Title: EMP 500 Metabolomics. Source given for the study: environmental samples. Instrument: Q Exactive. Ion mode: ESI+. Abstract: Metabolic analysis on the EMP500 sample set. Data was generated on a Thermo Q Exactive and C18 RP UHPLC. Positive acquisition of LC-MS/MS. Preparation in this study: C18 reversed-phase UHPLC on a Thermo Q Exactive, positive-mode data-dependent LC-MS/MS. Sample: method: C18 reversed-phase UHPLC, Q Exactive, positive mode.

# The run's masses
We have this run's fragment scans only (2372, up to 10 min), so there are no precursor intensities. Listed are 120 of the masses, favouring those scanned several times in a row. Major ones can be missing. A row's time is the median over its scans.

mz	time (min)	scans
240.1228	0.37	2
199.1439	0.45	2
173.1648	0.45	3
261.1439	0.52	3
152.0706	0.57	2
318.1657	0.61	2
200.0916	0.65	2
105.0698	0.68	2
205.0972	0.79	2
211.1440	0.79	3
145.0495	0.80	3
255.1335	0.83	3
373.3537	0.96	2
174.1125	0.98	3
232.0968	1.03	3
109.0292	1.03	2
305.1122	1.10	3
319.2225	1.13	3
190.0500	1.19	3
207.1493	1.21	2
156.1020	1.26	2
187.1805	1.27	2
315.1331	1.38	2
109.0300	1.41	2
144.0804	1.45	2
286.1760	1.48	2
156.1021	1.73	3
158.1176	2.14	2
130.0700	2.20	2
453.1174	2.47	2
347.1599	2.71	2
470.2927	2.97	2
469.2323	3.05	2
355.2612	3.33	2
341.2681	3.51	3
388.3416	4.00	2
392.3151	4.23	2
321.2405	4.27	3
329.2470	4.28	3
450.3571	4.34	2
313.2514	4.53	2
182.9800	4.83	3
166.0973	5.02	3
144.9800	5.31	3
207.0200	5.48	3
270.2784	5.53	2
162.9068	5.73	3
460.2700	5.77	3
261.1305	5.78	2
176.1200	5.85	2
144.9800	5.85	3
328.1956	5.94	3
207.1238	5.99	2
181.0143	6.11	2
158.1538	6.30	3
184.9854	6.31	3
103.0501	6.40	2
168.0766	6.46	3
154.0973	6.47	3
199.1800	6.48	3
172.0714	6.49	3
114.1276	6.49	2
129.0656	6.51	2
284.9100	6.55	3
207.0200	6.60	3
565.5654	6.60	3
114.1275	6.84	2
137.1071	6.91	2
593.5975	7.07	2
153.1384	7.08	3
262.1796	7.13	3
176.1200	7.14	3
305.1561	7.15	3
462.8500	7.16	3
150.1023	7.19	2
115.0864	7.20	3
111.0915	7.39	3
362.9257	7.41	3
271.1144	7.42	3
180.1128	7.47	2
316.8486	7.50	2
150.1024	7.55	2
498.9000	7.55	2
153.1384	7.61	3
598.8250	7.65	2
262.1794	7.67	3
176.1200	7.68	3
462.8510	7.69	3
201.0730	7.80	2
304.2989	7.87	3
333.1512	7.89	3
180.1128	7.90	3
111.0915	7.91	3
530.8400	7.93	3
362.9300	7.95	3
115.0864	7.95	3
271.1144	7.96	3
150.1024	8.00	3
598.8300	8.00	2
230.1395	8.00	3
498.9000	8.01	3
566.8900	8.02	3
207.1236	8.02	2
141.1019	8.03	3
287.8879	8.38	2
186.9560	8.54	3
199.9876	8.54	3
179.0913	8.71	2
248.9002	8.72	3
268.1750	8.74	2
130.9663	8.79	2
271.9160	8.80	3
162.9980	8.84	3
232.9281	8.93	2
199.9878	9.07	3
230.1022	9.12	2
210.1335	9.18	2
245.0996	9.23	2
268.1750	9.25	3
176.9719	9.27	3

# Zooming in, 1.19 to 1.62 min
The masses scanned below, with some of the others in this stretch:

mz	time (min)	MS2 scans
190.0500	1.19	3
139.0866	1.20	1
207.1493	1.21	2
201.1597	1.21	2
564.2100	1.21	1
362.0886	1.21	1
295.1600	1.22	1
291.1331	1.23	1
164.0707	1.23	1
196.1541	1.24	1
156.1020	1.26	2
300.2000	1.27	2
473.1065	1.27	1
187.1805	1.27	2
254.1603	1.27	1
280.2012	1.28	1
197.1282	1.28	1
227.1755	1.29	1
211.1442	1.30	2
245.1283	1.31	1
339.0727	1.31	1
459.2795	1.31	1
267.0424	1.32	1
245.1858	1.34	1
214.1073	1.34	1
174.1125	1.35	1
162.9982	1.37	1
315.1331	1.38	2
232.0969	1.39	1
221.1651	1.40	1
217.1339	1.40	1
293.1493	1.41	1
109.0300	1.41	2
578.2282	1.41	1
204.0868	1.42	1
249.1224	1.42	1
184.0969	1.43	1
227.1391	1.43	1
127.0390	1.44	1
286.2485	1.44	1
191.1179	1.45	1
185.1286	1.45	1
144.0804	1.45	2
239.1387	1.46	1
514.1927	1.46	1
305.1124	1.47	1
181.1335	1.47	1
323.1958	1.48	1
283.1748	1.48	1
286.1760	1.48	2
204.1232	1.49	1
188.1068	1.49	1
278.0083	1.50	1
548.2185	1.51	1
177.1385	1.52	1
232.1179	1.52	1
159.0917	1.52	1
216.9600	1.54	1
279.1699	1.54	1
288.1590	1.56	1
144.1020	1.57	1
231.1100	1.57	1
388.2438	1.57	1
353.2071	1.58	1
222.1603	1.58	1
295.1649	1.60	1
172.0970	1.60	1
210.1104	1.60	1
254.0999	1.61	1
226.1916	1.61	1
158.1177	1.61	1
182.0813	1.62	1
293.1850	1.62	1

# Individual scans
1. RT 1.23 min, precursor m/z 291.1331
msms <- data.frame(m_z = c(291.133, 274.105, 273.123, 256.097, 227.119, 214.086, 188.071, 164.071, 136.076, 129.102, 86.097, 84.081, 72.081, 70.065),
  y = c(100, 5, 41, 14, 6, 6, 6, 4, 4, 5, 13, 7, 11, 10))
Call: Ion formula C15H19N2O4+; adduct and structure open. (p = 0.94).
Peak assignments: 291.133 C15H19N2O4+ precursor; 273.123 C15H17N2O3+ (H2O lost); 256.097 C15H14NO3+ (H2O + NH3 lost); 227.119 C14H15N2O+ (CH2O2 + H2O lost); 214.086 C13H12NO2+ (C2H7NO2 lost); 188.071 C11H10NO2+ (C4H9NO2 lost); 164.071 C9H10NO2+ (C6H9NO2 lost); 136.076 C8H10NO+ (C7H9NO3 lost); 129.102 C6H13N2O+ (C9H6O3 lost); 86.097 C5H12N+; 84.081 C5H10N+; 72.081 C4H10N+; 70.065 C4H8N+

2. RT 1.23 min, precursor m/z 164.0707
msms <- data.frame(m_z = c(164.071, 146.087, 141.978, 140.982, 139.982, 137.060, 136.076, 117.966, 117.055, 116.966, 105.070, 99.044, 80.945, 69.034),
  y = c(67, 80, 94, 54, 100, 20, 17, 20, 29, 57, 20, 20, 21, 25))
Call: Best ion formula, uncertain: C9H10NO2+. Much of the strong signal is not assigned to this ion.

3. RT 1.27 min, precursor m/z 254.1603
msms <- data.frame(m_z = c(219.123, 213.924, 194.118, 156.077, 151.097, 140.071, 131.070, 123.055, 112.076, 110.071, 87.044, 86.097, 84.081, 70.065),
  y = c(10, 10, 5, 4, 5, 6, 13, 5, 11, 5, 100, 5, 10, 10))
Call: Likely formula C10H20O6 ([M+NH4]+, ion C10H24NO6+). (p = 0.93).
Peak assignments: 219.123 C10H19O5+ (H2O + NH3 lost); 151.097 C6H15O4+ (C4H9NO2 lost); 131.070 C6H11O3+; 87.044 C4H7O2+
Structure candidates for C10H20O6 [M+NH4]+, most likely first: O=CCOCCOCCOCCOCCO (15%); 2-[2-[2-(2-hydroxyethoxy)ethoxy]ethoxy]ethyl acetate, CC(=O)OCCOCCOCCOCCO (in silico) (3%); something else (82%)

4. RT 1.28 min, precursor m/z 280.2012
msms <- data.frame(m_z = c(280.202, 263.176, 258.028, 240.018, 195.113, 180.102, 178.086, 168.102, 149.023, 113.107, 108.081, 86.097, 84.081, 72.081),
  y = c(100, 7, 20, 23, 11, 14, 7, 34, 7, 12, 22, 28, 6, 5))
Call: Mass differences fit NH3 to 263.176. By mass alone: 113.107 C6H13N2+, 108.081 C7H10N+, 86.097 C5H12N+, 84.081 C5H10N+, 72.081 C4H10N+. No formula scored well. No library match.

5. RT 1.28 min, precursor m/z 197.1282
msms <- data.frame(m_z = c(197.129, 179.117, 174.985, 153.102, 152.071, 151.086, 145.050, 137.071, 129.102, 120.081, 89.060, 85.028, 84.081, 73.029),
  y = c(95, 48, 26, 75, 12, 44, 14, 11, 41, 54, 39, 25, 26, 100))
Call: Ion formula C10H17N2O2+; adduct and structure open. (p = 1.00).
Peak assignments: 197.129 C10H17N2O2+ precursor; 179.117 C10H15N2O+ (H2O lost); 153.102 C8H13N2O+ (C2H4O lost); 152.071 C8H10NO2+ (C2H7N lost); 151.086 C8H11N2O+ (C2H6O lost); 137.071 C7H9N2O+ (C3H8O lost); 129.102 C6H13N2O+ (C4H4O lost); 120.081 C8H10N+ (C2H7NO2 lost); 85.028 C4H5O2+ (C6H12N2 lost); 84.081 C5H10N+ (C5H7NO2 lost); 73.029 C3H5O2+ (C7H12N2 lost)

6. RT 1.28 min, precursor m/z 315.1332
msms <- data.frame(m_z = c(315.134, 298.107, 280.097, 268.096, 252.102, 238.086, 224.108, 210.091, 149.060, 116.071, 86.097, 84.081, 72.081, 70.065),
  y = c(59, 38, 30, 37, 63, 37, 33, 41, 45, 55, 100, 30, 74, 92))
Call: Ion formula C17H19N2O4+; adduct and structure open. (p = 0.97).
Peak assignments: 315.134 C17H19N2O4+ precursor; 298.107 C17H16NO4+ (NH3 lost); 280.097 C17H14NO3+ (H2O + NH3 lost); 268.096 C16H14NO3+ (CH5NO lost); 252.102 C16H14NO2+ (CH5NO2 lost); 238.086 C15H12NO2+ (C2H7NO2 lost); 224.108 C15H14NO+ (C2H5NO3 lost); 210.091 C14H12NO+ (C3H7NO3 lost); 149.060 C9H9O2+ (C8H10N2O2 lost); 116.071 C5H10NO2+ (C12H9NO2 lost); 86.097 C5H12N+; 84.081 C5H10N+; 72.081 C4H10N+; 70.065 C4H8N+

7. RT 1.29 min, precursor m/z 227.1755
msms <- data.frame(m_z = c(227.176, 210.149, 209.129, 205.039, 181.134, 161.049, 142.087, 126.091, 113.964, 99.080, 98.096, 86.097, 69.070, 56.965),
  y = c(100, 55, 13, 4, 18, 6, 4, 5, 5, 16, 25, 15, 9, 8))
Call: Ion formula C12H23N2O2+; adduct and structure open. (p = 0.98).
Peak assignments: 227.176 C12H23N2O2+ precursor; 210.149 C12H20NO2+ (NH3 lost); 181.134 C10H17N2O+ (C2H6O lost); 142.087 C7H12NO2+ (C5H11N lost); 126.091 C7H12NO+ (C5H11NO lost); 99.080 C6H11O+ (C6H12N2O lost); 98.096 C6H12N+ (C6H11NO2 lost); 86.097 C5H12N+ (C7H11NO2 lost); 69.070 C5H9+ (C7H14N2O2 lost)

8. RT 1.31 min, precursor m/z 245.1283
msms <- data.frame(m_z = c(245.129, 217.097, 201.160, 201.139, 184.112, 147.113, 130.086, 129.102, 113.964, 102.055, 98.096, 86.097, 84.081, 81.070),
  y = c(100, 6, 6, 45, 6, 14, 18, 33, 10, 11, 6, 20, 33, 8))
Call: Best ion formula, uncertain: C14H17N2O2+. (p = 0.79).
Peak assignments: 245.129 C14H17N2O2+ precursor; 217.097 C12H13N2O2+ (C2H4 lost); 201.139 C13H17N2+ (CO2 lost); 184.112 C13H14N+ (CH3NO2 lost); 130.086 C6H12NO2+ (C8H5N lost); 129.102 C6H13N2O+ (C8H4O lost); 102.055 C4H8NO2+ (C10H9N lost); 98.096 C6H12N+ (C8H5NO2 lost); 86.097 C5H12N+ (C9H5NO2 lost); 84.081 C5H10N+ (C9H7NO2 lost); 81.070 C6H9+ (C8H8N2O2 lost)

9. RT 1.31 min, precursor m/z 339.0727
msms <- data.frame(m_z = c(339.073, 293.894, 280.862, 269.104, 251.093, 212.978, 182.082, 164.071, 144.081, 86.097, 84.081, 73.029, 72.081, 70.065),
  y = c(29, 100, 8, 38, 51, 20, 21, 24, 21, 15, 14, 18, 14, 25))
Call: By mass alone: 144.081 C10H10N+, 86.097 C5H12N+, 84.081 C5H10N+, 73.029 C3H5O2+, 72.081 C4H10N+, 70.065 C4H8N+. No formula scored well. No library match.

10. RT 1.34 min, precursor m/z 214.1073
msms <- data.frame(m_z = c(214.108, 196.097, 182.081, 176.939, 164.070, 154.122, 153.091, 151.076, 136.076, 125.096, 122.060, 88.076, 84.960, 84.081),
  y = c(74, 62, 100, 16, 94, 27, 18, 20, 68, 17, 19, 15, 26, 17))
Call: Likely formula C10H15NO4 ([M+H]+, ion C10H16NO4+). (p = 0.93).
Peak assignments: 214.108 C10H16NO4+ precursor; 196.097 C10H14NO3+ (H2O lost); 182.081 C9H12NO3+ (CH4O lost); 164.070 C9H10NO2+; 153.091 C9H13O2+ (CH3NO2 lost); 151.076 C9H11O2+ (CH5NO2 lost); 136.076 C8H10NO+ (C2H6O3 lost); 125.096 C8H13O+ (C2H3NO3 lost); 122.060 C7H8NO+ (C3H8O3 lost); 88.076 C4H10NO+ (C6H6O3 lost); 84.081 C5H10N+ (C5H6O4 lost)

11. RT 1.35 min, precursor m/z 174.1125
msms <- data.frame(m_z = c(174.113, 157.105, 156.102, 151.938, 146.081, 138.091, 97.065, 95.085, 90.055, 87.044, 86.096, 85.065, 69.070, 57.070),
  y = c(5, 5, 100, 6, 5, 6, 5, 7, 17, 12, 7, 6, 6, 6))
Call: Likely formula C8H15NO3 ([M+H]+, ion C8H16NO3+). (p = 0.75).
Peak assignments: 174.113 C8H16NO3+ precursor; 156.102 C8H14NO2+ (H2O lost); 146.081 C6H12NO3+ (C2H4 lost); 138.091 C8H12NO+ (2 H2O lost); 97.065 C6H9O+ (C2H7NO2 lost); 95.085 C7H11+ (CH5NO3 lost); 90.055 C3H8NO2+ (C5H8O lost); 87.044 C4H7O2+ (C4H9NO lost); 86.096 C5H12N+ (C3H4O3 lost); 85.065 C5H9O+ (C3H7NO2 lost); 69.070 C5H9+ (C3H7NO3 lost); 57.070 C4H9+ (C4H7NO3 lost)

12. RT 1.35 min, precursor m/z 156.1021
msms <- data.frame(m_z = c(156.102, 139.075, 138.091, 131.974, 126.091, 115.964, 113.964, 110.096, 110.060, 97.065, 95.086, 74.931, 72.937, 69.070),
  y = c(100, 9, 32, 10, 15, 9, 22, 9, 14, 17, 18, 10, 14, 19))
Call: Ion formula C8H14NO2+; adduct and structure open. (p = 0.92).
Peak assignments: 156.102 C8H14NO2+ precursor; 139.075 C8H11O2+ (NH3 lost); 138.091 C8H12NO+ (H2O lost); 126.091 C7H12NO+ (CH2O lost); 110.096 C7H12N+ (CH2O2 lost); 110.060 C6H8NO+ (C2H6O lost); 97.065 C6H9O+ (C2H5NO lost); 95.086 C7H11+ (CH3NO2 lost); 69.070 C5H9+ (C3H5NO2 lost)

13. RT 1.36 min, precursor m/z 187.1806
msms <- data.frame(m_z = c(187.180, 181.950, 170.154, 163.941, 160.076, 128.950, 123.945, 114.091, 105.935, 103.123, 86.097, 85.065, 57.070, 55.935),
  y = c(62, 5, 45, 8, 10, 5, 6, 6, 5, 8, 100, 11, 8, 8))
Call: Likely formula C10H22N2O ([M+H]+, ion C10H23N2O+). (p = 0.94).
Peak assignments: 187.180 C10H23N2O+ precursor; 170.154 C10H20NO+ (NH3 lost); 114.091 C6H12NO+ (C4H11N lost); 103.123 C5H15N2+ (C5H8O lost); 86.097 C5H12N+ (C5H11NO lost); 85.065 C5H9O+ (C5H14N2 lost); 57.070 C4H9+ (C6H14N2O lost)
Structure candidates for C10H22N2O [M+H]+, most likely first: C5:0 Cadaverine, CCCCC(=O)NCCCCCN (in silico) (6%); N-(5-aminopentyl)-3-methylbutanamide, CC(C)CC(=O)NCCCCCN (in silico) (5%); something else (89%)

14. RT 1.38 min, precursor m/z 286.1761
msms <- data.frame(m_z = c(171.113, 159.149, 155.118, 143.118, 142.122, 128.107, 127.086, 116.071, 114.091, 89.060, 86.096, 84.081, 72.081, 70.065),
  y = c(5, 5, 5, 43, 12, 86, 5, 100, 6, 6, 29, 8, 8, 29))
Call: Likely formula C13H23N3O4 ([M+H]+, ion C13H24N3O4+). (p = 0.96). Likely class: Carboxylic acids and derivatives.
Peak assignments: 171.113 C8H15N2O2+ (C5H9NO2 lost); 159.149 C8H19N2O+ (C5H5NO3 lost); 155.118 C8H15N2O+ (C5H9NO3 lost); 143.118 C7H15N2O+ (C6H9NO3 lost); 142.122 C8H16NO+ (C5H8N2O3 lost); 128.107 C7H14NO+ (C6H10N2O3 lost); 127.086 C6H11N2O+ (C7H13NO3 lost); 116.071 C5H10NO2+ (C8H14N2O2 lost); 114.091 C6H12NO+ (C7H12N2O3 lost); 89.060 C4H9O2+ (C9H15N3O2 lost); 86.096 C5H12N+; 84.081 C5H10N+; 72.081 C4H10N+; 70.065 C4H8N+

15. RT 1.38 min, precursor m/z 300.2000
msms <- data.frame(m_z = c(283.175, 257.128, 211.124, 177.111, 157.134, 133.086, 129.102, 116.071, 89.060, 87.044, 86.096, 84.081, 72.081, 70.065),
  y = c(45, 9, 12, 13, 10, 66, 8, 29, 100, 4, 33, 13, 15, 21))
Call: Ion formula C12H30NO7+; adduct and structure open. (p = 1.00). Likely class: Organooxygen compounds.
Peak assignments: 283.175 C12H27O7+ (NH3 lost); 133.086 C6H13O3+; 89.060 C4H9O2+

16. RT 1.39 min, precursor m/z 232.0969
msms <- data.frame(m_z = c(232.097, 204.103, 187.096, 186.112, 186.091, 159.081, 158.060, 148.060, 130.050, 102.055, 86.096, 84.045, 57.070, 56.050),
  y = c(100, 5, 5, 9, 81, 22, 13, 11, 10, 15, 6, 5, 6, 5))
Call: Ion formula C13H14NO3+; adduct and structure open. (p = 0.99).
Peak assignments: 232.097 C13H14NO3+ precursor; 204.103 C12H14NO2+ (CO lost); 186.091 C12H12NO+ (CH2O2 lost); 159.081 C11H11O+ (C2H3NO2 lost); 158.060 C10H8NO+ (C3H6O2 lost); 130.050 C5H8NO3+ (C8H6 lost); 102.055 C4H8NO2+ (C9H6O lost); 84.045 C4H6NO+ (C9H8O2 lost); 57.070 C4H9+ (C9H5NO3 lost); 56.050 C3H6N+ (C10H8O3 lost)

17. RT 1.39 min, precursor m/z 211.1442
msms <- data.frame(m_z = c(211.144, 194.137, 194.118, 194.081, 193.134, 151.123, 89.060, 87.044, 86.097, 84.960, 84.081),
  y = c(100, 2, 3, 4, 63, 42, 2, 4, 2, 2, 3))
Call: Ion formula C11H19N2O2+; adduct and structure open. (p = 1.00).
Peak assignments: 211.144 C11H19N2O2+ precursor; 194.118 C11H16NO2+ (NH3 lost); 193.134 C11H17N2O+ (H2O lost); 151.123 C9H15N2+ (C2H4O2 lost); 87.044 C4H7O2+ (C7H12N2 lost); 84.081 C5H10N+ (C6H9NO2 lost)

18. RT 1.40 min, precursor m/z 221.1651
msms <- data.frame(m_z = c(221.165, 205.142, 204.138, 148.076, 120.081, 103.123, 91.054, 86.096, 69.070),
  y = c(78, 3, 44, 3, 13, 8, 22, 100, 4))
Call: Likely formula C13H20N2O ([M+H]+, ion C13H21N2O+). (p = 0.99). Likely class: Benzene and substituted derivatives.
Peak assignments: 221.165 C13H21N2O+ precursor; 204.138 C13H18NO+ (NH3 lost); 120.081 C8H10N+ (C5H11NO lost); 103.123 C5H15N2+ (C8H6O lost); 91.054 C7H7+ (C6H14N2O lost); 86.096 C5H12N+ (C8H9NO lost)
Structure candidates for C13H20N2O [M+H]+, most likely first: N-(5-aminopentyl)-2-phenylacetamide, NCCCCCNC(=O)Cc1ccccc1 (in silico) (23%); something else (77%)

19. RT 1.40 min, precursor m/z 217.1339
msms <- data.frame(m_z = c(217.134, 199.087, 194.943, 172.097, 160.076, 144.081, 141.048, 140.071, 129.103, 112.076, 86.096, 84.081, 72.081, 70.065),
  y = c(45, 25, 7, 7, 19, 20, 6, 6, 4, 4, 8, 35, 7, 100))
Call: Likely formula C13H16N2O ([M+H]+, ion C13H17N2O+). (p = 0.77).
Peak assignments: 217.134 C13H17N2O+ precursor; 160.076 C10H10NO+ (C3H7N lost); 144.081 C10H10N+ (C3H7NO lost); 86.096 C5H12N+ (C8H5NO lost); 84.081 C5H10N+ (C8H7NO lost); 72.081 C4H10N+ (C9H7NO lost); 70.065 C4H8N+ (C9H9NO lost)

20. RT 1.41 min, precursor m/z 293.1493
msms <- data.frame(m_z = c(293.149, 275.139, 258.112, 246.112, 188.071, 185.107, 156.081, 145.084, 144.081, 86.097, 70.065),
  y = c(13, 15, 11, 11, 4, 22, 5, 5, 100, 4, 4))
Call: Likely formula C15H20N2O4 ([M+H]+, ion C15H21N2O4+). (p = 0.79).
Peak assignments: 293.149 C15H21N2O4+ precursor; 275.139 C15H19N2O3+ (H2O lost); 258.112 C15H16NO3+ (H2O + NH3 lost); 246.112 C14H16NO3+ (CH5NO lost); 185.107 C12H13N2+ (C3H8O4 lost); 156.081 C11H10N+ (C4H11NO4 lost); 144.081 C10H10N+ (C5H11NO4 lost); 86.097 C5H12N+
Structure candidates for C15H20N2O4 [M+H]+, most likely first: 2-[2-(1H-indol-3-yl)ethylamino]oxane-3,4,5-triol, OC1COC(NCCc2c[nH]c3ccccc23)C(O)C1O (8%); OCC(O)C(O)C(O)C1NCCc2c1[nH]c1ccccc21 (in silico) (8%); something else (84%)

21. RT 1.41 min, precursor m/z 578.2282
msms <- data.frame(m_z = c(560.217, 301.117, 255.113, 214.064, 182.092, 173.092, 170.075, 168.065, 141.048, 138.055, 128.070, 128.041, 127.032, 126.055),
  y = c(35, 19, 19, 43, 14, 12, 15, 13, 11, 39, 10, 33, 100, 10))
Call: Mass differences fit H2O to 560.217. By mass alone: 173.092 C7H13N2O3+. No formula scored well. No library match.

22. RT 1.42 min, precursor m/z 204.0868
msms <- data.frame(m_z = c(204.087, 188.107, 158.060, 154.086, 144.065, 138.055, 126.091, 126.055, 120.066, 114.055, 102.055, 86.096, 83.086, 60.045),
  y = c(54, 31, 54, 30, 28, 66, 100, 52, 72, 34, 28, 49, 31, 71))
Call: Ion formula C8H14NO5+; adduct and structure open. (p = 1.00).
Peak assignments: 204.087 C8H14NO5+ precursor; 144.065 C6H10NO3+ (C2H4O2 lost); 138.055 C7H8NO2+; 126.091 C7H12NO+ (CH2O4 lost); 126.055 C6H8NO2+ (C2H6O3 lost); 120.066 C4H10NO3+ (C4H4O2 lost); 114.055 C5H8NO2+ (C3H6O3 lost); 102.055 C4H8NO2+ (C4H6O3 lost); 86.096 C5H12N+ (C3H2O5 lost); 83.086 C6H11+ (C2H3NO5 lost); 60.045 C2H6NO+ (C6H8O4 lost)

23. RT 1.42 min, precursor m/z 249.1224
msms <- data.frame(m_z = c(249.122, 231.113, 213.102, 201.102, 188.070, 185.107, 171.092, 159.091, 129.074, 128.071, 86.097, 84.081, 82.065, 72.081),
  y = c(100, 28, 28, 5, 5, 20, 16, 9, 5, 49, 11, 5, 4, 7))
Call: Likely formula C11H18N2O3 ([M+Na]+, ion C11H18N2NaO3+). This ion alone may not settle the call. (p = 0.82).
Peak assignments: 249.122 C11H18N2NaO3+ precursor; 171.092 C11H11N2+; 159.091 C10H11N2+; 128.071 C6H10NO2+ (C5H8NNaO lost); 86.097 C5H12N+ (C6H6NNaO3 lost); 84.081 C5H10N+ (C6H8NNaO3 lost); 82.065 C5H8N+ (C6H10NNaO3 lost); 72.081 C4H10N+ (C7H8NNaO3 lost)

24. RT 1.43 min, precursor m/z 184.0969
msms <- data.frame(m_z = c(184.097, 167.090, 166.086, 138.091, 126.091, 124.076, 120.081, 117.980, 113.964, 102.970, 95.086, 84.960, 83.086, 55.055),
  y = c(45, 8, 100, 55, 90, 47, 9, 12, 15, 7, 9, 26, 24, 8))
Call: Ion formula C9H14NO3+; adduct and structure open. (p = 0.99).
Peak assignments: 184.097 C9H14NO3+ precursor; 166.086 C9H12NO2+ (H2O lost); 138.091 C8H12NO+ (CH2O2 lost); 126.091 C7H12NO+ (C2H2O2 lost); 124.076 C7H10NO+ (C2H4O2 lost); 120.081 C8H10N+ (CH2O2 + H2O lost); 95.086 C7H11+ (C2H3NO3 lost); 83.086 C6H11+ (C3H3NO3 lost); 55.055 C4H7+ (C5H7NO3 lost)

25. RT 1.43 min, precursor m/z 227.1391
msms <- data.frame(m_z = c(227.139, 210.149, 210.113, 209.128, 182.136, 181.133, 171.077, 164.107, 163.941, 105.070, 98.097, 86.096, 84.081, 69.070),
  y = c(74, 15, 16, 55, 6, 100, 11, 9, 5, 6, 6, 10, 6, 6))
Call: Comes out with scan 23, and the two masses fit one molecule, C11H18N2O3, as [M+Na]+ there and [M+H]+ here. That would make the ion C11H19N2O3+.
Peak assignments: 227.139 C11H19N2O3+ precursor; 210.113 C11H16NO3+ (NH3 lost); 209.128 C11H17N2O2+ (H2O lost); 181.133 C10H17N2O+ (CH2O2 lost); 171.077 C7H11N2O3+ (C4H8 lost); 164.107 C10H14NO+ (CH5NO2 lost); 105.070 C8H9+ (C3H10N2O3 lost); 98.097 C6H12N+ (C5H7NO3 lost); 86.096 C5H12N+ (C6H7NO3 lost); 84.081 C5H10N+ (C6H9NO3 lost); 69.070 C5H9+ (C6H10N2O3 lost)

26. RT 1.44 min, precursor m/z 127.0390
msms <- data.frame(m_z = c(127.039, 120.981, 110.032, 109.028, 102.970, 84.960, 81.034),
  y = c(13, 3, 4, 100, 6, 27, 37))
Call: Ion formula C6H7O3+; adduct and structure open. (p = 1.00).
Peak assignments: 127.039 C6H7O3+ precursor; 109.028 C6H5O2+ (H2O lost); 81.034 C5H5O+ (CH2O2 lost)

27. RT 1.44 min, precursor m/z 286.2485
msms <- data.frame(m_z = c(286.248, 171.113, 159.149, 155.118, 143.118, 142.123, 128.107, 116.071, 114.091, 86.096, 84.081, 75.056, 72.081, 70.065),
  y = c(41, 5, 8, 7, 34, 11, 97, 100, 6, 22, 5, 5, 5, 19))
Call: Likely formula C15H31N3O2 ([M+H]+, ion C15H32N3O2+). This scan alone may not settle the call. (p = 0.80).
Peak assignments: 286.248 C15H32N3O2+ precursor; 171.113 C8H15N2O2+ (C7H17N lost); 159.149 C8H19N2O+ (C7H13NO lost); 155.118 C8H15N2O+ (C7H17NO lost); 143.118 C7H15N2O+ (C8H17NO lost); 142.123 C8H16NO+ (C7H16N2O lost); 128.107 C7H14NO+ (C8H18N2O lost); 116.071 C5H10NO2+ (C10H22N2 lost); 114.091 C6H12NO+ (C9H20N2O lost); 86.096 C5H12N+; 84.081 C5H10N+; 75.056 C2H7N2O+; 72.081 C4H10N+; 70.065 C4H8N+
Structure candidates for C15H31N3O2 [M+H]+, most likely first: CCCC(=O)NCCCCNCCCNC(=O)CCC (in silico) (8%); CC(C)C(=O)NCCCCNCCCNC(=O)C(C)C (in silico) (5%); something else (87%)

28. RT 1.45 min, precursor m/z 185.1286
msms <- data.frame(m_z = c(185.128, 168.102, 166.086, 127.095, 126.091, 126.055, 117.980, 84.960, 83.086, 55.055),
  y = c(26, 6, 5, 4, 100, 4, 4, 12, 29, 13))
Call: Likely formula C9H16N2O2 ([M+H]+, ion C9H17N2O2+). (p = 0.76).
Peak assignments: 185.128 C9H17N2O2+ precursor; 168.102 C9H14NO2+ (NH3 lost); 126.091 C7H12NO+ (C2H5NO lost); 83.086 C6H11+ (C3H6N2O2 lost); 55.055 C4H7+ (C5H10N2O2 lost)

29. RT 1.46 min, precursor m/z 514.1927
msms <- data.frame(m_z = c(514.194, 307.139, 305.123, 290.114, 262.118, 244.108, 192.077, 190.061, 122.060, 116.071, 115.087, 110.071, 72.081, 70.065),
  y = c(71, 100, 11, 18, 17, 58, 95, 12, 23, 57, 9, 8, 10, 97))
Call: Best ion formula, uncertain: C24H28N5O8+. (p = 0.76).
Peak assignments: 514.194 C24H28N5O8+ precursor; 290.114 C14H16N3O4+; 262.118 C13H16N3O3+; 244.108 C13H14N3O2+; 192.077 C9H10N3O2+; 190.061 C9H8N3O2+; 122.060 C7H8NO+; 116.071 C5H10NO2+; 115.087 C5H11N2O+; 110.071 C5H8N3+; 72.081 C4H10N+; 70.065 C4H8N+

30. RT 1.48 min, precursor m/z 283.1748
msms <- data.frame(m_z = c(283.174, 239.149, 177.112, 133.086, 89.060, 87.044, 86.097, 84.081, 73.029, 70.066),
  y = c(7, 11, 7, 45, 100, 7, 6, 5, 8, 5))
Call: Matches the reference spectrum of Hexaethylene glycol. Formula C12H26O7, ion [M+H]+, structure OCCOCCOCCOCCOCCOCCO. Compound class: Organic oxygen compounds / Organooxygen compounds.
Peak assignments: 283.174 C12H27O7+ precursor; 239.149 C10H23O6+ (C2H4O lost); 177.112 C8H17O4+ (*CCOCCOCCOCCO); 133.086 C6H13O3+ (*CCOCCOCCO); 89.060 C4H9O2+ (*CCOCCO); 87.044 C4H7O2+

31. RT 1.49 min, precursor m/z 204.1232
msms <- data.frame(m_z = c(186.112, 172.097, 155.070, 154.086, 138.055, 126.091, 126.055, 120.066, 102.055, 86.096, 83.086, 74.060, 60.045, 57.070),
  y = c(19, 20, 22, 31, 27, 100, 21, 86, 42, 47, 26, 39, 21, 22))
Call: Ion formula C9H18NO4+; adduct and structure open. (p = 1.00).
Peak assignments: 186.112 C9H16NO3+ (H2O lost); 172.097 C8H14NO3+ (CH4O lost); 155.070 C8H11O3+; 154.086 C8H12NO2+; 138.055 C7H8NO2+; 126.091 C7H12NO+ (C2H6O3 lost); 126.055 C6H8NO2+; 120.066 C4H10NO3+ (C5H8O lost); 102.055 C4H8NO2+ (C5H10O2 lost); 86.096 C5H12N+ (C4H6O4 lost); 83.086 C6H11+ (C3H7NO4 lost); 74.060 C3H8NO+ (C6H10O3 lost); 60.045 C2H6NO+ (C7H12O3 lost); 57.070 C4H9+ (C5H9NO4 lost)

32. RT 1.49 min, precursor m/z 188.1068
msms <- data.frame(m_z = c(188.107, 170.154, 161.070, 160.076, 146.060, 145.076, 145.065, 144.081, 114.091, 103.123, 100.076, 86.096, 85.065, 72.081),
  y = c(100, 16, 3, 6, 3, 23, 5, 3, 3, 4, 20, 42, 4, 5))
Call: Best ion formula, uncertain: C12H14NO+. This spectrum alone may not be enough to confirm it.

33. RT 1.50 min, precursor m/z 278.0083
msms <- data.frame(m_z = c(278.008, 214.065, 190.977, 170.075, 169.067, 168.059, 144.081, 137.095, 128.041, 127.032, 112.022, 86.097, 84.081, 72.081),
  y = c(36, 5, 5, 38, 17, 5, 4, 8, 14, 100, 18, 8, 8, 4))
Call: No formula scored well. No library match.

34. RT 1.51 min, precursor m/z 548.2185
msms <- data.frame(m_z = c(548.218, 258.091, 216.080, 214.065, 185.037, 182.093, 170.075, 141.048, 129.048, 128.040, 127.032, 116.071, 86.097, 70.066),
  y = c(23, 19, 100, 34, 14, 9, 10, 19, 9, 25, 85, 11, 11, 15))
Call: By mass alone: 116.071 C5H10NO2+, 86.097 C5H12N+, 70.066 C4H8N+. No formula scored well. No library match.

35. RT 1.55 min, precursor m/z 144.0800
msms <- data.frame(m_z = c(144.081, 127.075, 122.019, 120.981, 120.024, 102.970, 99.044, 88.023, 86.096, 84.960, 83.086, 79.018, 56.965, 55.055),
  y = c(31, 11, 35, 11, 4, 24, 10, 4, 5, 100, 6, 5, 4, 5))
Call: Best ion formula, uncertain: C10H10N+. Much of the strong signal is not assigned to this ion.

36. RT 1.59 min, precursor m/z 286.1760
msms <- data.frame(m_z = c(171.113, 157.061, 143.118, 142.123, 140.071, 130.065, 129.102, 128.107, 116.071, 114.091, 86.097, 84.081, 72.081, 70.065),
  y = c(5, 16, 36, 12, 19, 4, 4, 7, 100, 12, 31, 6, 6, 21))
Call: [M+H]+ of C13H23N3O4; a weak lead is Ala-Val-Pro, CC(N)C(=O)NC(C(=O)N1CCCC1C(=O)O)C(C)C or something close to it. (p = 0.52). Likely class: Carboxylic acids and derivatives.
Peak assignments: 171.113 C8H15N2O2+ (C5H9NO2 lost); 157.061 C6H9N2O3+ (C7H15NO lost); 143.118 C7H15N2O+ (C6H9NO3 lost); 142.123 C8H16NO+ (C5H8N2O3 lost); 140.071 C7H10NO2+ (C6H14N2O2 lost); 130.065 C9H8N+; 129.102 C6H13N2O+ (C7H11NO3 lost); 128.107 C7H14NO+ (C6H10N2O3 lost); 116.071 C5H10NO2+ (C8H14N2O2 lost); 114.091 C6H12NO+ (C7H12N2O3 lost); 86.097 C5H12N+; 84.081 C5H10N+; 72.081 C4H10N+; 70.065 C4H8N+
Structure candidates for C13H23N3O4 [M+H]+, most likely first: Ala-Val-Pro, CC(N)C(=O)NC(C(=O)N1CCCC1C(=O)O)C(C)C (48%); Val-Ala-Pro, CC(NC(=O)C(N)C(C)C)C(=O)N1CCCC1C(=O)O (4%); CC(C)CC(N)C(=O)NCC(=O)N1CCCC1C(=O)O (4%); something else (44%)

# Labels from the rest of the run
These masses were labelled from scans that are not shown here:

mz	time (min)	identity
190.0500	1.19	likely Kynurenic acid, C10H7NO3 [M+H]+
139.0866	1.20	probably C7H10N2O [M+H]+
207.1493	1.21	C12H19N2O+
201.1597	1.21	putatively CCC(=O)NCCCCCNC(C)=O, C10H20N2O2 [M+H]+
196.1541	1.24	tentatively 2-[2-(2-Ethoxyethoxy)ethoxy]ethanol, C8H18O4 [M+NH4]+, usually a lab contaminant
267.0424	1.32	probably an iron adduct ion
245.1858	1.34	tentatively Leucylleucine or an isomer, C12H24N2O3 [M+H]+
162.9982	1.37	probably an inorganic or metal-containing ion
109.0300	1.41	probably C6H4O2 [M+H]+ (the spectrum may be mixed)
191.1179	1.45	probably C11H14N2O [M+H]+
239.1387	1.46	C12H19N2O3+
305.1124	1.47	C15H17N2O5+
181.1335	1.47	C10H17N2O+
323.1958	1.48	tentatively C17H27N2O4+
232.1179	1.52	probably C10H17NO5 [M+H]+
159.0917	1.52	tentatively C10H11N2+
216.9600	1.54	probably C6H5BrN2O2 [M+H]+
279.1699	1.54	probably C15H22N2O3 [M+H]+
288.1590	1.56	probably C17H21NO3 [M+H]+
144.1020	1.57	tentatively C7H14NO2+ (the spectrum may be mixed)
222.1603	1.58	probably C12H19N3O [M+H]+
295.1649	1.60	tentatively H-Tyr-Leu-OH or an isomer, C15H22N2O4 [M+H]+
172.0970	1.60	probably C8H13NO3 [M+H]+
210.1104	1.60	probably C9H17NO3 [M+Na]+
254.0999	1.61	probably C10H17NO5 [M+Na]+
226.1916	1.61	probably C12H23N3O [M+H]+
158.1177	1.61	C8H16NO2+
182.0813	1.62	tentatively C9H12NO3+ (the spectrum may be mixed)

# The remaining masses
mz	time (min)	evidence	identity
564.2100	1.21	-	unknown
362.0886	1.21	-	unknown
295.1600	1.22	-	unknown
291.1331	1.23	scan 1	C15H19N2O4+
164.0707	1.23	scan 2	tentatively C9H10NO2+ (the spectrum may be mixed)
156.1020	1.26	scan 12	C8H14NO2+
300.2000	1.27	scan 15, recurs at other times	C12H30NO7+ (perhaps background, or a peak's tail)
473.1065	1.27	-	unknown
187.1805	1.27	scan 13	probably C10H22N2O [M+H]+
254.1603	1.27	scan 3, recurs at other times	probably C10H20O6 [M+NH4]+ (perhaps background, or a peak's tail)
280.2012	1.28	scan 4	unknown
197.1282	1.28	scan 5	C10H17N2O2+
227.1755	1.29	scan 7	C12H23N2O2+
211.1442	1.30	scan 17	C11H19N2O2+
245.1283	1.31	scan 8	tentatively C14H17N2O2+
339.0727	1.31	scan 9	unknown
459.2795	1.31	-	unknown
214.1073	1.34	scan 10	probably C10H15NO4 [M+H]+
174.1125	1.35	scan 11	probably C8H15NO3 [M+H]+
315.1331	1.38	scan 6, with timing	C17H19N2O4+, though it may just be [M+Na]+ of the molecule that gives 293.1493 (C15H20N2O4)
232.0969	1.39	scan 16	C13H14NO3+
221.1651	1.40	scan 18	probably C13H20N2O [M+H]+
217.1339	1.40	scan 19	probably C13H16N2O [M+H]+
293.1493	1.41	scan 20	probably C15H20N2O4 [M+H]+
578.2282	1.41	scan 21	unknown
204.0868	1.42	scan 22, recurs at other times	C8H14NO5+ (perhaps background, or a peak's tail)
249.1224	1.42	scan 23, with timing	probably [M+Na]+ of the molecule that gives 227.1391 (C11H18N2O3)
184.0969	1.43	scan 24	C9H14NO3+
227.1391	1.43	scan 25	probably C11H18N2O3 [M+H]+
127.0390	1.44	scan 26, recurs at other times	C6H7O3+ (perhaps background, or a peak's tail)
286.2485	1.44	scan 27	probably C15H31N3O2 [M+H]+
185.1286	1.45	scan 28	probably C9H16N2O2 [M+H]+
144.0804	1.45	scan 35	tentatively C10H10N+ (the spectrum may be mixed)
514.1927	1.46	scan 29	tentatively C24H28N5O8+
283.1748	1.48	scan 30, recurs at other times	putatively Hexaethylene glycol, C12H26O7 [M+H]+, usually a lab contaminant (perhaps background, or a peak's tail)
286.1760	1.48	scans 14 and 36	tentatively Ala-Val-Pro or an isomer, C13H23N3O4 [M+H]+
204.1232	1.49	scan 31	C9H18NO4+
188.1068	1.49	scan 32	tentatively C12H14NO+
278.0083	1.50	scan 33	unknown
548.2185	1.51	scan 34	unknown
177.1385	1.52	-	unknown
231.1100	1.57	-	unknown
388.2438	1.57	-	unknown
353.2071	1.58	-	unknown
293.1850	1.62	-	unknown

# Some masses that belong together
- At 1.43 min, 2 masses probably come from one molecule, C11H18N2O3: 227.1391 [M+H]+ and 249.1224 [M+Na]+.